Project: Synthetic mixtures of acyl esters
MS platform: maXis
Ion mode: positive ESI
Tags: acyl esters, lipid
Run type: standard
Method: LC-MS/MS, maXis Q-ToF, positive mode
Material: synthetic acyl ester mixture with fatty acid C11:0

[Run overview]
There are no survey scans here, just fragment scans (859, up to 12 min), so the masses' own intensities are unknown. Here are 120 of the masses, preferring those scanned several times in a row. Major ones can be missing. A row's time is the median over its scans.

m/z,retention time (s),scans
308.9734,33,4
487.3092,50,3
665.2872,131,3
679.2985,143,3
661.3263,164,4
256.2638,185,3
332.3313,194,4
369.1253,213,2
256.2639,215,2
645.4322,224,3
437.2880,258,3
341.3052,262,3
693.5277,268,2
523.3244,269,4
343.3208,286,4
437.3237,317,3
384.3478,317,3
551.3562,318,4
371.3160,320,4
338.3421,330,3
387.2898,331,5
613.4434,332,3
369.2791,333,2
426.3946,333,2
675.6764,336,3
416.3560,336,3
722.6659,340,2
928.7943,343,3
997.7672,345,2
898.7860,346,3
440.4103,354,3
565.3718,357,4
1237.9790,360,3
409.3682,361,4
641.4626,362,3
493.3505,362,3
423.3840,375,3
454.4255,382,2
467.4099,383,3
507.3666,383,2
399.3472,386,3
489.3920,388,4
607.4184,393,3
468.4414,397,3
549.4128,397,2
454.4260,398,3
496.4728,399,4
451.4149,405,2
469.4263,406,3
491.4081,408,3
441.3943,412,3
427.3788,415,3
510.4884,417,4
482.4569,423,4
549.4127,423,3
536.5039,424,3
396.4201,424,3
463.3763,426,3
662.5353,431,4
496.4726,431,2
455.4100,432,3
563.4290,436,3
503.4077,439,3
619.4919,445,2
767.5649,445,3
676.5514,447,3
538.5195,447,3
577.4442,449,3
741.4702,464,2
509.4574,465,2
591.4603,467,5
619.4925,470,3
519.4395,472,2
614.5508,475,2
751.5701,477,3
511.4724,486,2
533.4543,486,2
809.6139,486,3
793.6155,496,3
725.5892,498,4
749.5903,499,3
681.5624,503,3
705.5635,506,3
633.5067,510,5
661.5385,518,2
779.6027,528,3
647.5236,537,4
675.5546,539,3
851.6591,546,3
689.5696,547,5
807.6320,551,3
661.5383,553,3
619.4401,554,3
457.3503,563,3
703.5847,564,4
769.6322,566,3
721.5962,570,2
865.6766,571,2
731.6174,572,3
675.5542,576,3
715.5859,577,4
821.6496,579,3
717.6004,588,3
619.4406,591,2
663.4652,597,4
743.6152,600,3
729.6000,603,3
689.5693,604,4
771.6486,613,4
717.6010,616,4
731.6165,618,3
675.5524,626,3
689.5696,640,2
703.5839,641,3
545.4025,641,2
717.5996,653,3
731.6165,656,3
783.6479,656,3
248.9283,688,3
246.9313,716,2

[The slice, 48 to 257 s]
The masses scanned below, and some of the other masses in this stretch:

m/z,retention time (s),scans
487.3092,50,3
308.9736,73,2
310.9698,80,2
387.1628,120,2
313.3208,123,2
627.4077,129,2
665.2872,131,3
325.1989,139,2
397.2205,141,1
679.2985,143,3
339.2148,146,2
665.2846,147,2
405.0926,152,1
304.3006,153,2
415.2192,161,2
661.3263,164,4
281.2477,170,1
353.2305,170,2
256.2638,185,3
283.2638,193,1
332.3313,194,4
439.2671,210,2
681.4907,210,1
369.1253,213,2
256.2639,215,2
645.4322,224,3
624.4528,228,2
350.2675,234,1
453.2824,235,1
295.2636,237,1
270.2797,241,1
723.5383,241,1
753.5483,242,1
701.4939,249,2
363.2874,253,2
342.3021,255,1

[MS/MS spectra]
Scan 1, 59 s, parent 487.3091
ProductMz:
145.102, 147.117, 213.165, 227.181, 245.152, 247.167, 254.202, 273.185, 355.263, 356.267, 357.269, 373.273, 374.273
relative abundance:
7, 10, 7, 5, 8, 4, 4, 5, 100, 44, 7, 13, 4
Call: By mass alone: 147.117 C11H15+, 145.102 C11H13+. No confident formula. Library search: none.

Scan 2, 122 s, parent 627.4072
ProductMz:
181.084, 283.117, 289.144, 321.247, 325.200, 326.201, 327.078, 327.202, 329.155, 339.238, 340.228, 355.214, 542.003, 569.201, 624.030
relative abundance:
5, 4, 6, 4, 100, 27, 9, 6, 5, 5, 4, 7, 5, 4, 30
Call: Ion formula probably C32H60NaO10+. (p = 0.87).
Fragment ions: 339.238 = C16H35O7+ | 289.144 = C17H21O4+ | 181.084 = C8H14NaO3+

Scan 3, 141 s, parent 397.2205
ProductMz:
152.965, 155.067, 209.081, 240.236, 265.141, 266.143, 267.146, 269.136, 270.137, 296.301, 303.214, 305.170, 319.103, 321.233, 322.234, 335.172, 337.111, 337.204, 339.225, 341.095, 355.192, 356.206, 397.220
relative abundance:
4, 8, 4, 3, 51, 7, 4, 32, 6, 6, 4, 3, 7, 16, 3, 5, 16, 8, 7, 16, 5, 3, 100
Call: Ion formula C19H34NaO7+; adduct and structure open. A better scan would help confirm this.

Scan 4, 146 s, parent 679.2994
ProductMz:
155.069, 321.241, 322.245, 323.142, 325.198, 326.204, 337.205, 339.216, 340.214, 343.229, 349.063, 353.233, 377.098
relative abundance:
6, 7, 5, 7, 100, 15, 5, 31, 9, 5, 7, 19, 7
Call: Candidate ion formulas, none certain: C38H44N2NaO8+ 0.10. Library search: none.

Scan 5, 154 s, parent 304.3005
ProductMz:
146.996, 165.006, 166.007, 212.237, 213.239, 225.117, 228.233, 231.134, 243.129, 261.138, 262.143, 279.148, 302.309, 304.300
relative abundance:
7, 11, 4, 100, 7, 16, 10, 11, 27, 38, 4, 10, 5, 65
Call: Ion formula C21H38N+; adduct and structure open.

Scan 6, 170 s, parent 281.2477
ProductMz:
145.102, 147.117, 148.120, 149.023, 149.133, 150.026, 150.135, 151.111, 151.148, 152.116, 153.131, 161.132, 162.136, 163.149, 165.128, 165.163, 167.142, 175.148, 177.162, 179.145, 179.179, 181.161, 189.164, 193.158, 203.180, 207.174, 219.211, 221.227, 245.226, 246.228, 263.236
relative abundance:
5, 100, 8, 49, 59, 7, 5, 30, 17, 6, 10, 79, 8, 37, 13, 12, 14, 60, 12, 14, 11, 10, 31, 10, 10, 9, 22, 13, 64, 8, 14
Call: Likely formula C18H32O2 ([M+H]+, ion C18H33O2+). (p = 0.91).
Fragment ions: 263.236 = C18H31O+ | 245.226 = C18H29+ | 221.227 = C16H29+ | 219.211 = C16H27+ | 207.174 = C14H23O+ | 203.180 = C15H23+ | 193.158 = C13H21O+ | 179.179 = C13H23+ | 167.142 = C11H19O+ | 165.163 = C12H21+ | 163.149 = C12H19+ | 151.148 = C11H19+ | 151.111 = C10H15O+ | 149.133 = C11H17+ | 147.117 = C11H15+ | 145.102 = C11H13+

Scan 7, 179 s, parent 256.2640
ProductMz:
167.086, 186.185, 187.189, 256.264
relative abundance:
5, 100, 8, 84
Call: Ion formula C16H34NO+; adduct and structure open. (p = 0.99).
Fragment ions: 256.264 = C16H34NO+ precursor | 186.185 = C11H24NO+

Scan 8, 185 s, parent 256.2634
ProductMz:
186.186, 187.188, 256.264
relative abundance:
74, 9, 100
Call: Ion formula C16H34NO+; adduct and structure open. (p = 0.99).
Fragment ions: 256.264 = C16H34NO+ precursor | 186.186 = C11H24NO+

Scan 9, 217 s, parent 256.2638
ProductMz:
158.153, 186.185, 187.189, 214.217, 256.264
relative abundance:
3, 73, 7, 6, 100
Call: Ion formula C16H34NO+; adduct and structure open. (p = 1.00).
Fragment ions: 256.264 = C16H34NO+ precursor | 214.217 = C13H28NO+ | 186.185 = C11H24NO+ | 158.153 = C9H20NO+

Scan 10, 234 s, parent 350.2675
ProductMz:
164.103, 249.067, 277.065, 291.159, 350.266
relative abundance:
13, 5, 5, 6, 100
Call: Ion formula C19H37NNaO3+; adduct and structure open. Another ion of the same compound would help confirm this.

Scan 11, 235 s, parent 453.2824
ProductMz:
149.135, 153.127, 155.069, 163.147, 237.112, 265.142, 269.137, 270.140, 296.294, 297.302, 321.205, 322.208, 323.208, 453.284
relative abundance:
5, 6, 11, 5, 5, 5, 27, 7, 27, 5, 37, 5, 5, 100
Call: No confident formula. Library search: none.

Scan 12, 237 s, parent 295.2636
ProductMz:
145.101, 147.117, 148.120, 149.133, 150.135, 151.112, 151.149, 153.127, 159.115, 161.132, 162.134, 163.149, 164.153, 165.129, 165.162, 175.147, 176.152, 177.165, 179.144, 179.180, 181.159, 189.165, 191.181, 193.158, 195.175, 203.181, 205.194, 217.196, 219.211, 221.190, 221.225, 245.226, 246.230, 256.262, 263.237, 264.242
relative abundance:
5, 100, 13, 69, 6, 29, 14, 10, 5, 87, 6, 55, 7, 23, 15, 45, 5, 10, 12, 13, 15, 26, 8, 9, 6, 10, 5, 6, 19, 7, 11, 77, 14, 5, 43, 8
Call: Likely formula C19H34O2 ([M+H]+, ion C19H35O2+). (p = 0.93). Class: Fatty Acyls.
Fragment ions: 263.237 = C18H31O+ | 245.226 = C18H29+ | 221.190 = C15H25O+ | 219.211 = C16H27+ | 217.196 = C16H25+ | 195.175 = C13H23O+ | 181.159 = C12H21O+ | 179.180 = C13H23+ | 179.144 = C12H19O+ | 177.165 = C13H21+ | 163.149 = C12H19+ | 161.132 = C12H17+ | 153.127 = C10H17O+ | 151.149 = C11H19+ | 151.112 = C10H15O+ | 149.133 = C11H17+ | 147.117 = C11H15+ | 145.101 = C11H13+

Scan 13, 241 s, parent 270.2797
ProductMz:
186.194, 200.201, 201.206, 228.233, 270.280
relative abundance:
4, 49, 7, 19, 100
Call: Likely formula C17H35NO ([M+H]+, ion C17H36NO+). (p = 0.90).
Candidates for C17H35NO [M+H]+, with the chance of each: 23% amylamine-C12:0, CCCCCCCCCCCC(=O)NCCCCC | 5% N-(2-methylbutyl)dodecanamide, CCCCCCCCCCCC(=O)NCC(C)CC | 72% something else
Fragment ions: 270.280 = C17H36NO+ precursor | 228.233 = C14H30NO+ | 200.201 = C12H26NO+

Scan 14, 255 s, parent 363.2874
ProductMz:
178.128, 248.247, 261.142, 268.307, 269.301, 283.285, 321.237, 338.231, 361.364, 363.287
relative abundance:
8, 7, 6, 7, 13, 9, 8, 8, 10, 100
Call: Ion formula C21H40NaO3+; adduct and structure open. Another ion of the same compound would help confirm this.

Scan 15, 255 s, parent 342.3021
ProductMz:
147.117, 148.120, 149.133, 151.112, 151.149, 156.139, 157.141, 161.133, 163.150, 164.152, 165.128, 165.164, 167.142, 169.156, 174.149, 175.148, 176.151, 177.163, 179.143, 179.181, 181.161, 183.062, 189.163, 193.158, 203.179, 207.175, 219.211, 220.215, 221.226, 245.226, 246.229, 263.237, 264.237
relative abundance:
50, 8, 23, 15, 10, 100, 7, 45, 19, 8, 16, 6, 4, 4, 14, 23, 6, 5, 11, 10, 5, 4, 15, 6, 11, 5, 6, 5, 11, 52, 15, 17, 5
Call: Tentatively 12-(octanoylamino)dodecanoic acid, CCCCCCCC(=O)NCCCCCCCCCCCC(=O)O or a related isomer (C20H39NO3, [M+H]+). A better scan would help confirm this. (p = 0.50).
Fragment ions: 263.237 = C18H31O+ | 245.226 = C18H29+ | 221.226 = C16H29+ | 179.143 = C12H19O+ | 177.163 = C13H21+ | 175.148 = C13H19+ | 174.149 = C9H20NO2+ | 165.164 = C12H21+ | 165.128 = C11H17O+ | 161.133 = C12H17+ | 156.139 = C9H18NO+ | 151.149 = C11H19+ | 151.112 = C10H15O+ | 149.133 = C11H17+ | 147.117 = C11H15+

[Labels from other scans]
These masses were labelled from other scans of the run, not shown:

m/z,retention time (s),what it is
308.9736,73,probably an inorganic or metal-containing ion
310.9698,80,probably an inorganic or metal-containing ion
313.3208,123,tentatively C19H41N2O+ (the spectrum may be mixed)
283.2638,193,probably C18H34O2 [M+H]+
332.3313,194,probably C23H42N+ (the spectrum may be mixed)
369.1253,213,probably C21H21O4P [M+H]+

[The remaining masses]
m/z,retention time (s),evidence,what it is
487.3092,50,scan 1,unknown
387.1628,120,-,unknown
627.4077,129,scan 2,tentatively C32H60NaO10+
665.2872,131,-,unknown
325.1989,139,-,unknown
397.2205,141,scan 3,probably C19H34NaO7+
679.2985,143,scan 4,unknown
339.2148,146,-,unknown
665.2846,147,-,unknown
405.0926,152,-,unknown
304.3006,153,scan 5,probably C21H38N+
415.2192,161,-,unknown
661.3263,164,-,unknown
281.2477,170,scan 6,probably C18H32O2 [M+H]+
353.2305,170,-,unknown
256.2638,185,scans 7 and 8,C16H34NO+
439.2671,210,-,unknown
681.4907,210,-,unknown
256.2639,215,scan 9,C16H34NO+
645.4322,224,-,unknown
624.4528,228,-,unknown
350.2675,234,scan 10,probably C19H37NNaO3+
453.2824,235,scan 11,unknown
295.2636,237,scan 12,probably C19H34O2 [M+H]+
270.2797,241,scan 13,probably C17H35NO [M+H]+
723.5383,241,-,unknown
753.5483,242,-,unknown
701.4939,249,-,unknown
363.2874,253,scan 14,probably C21H40NaO3+
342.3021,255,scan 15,"tentatively 12-(octanoylamino)dodecanoic acid or an isomer, C20H39NO3 [M+H]+"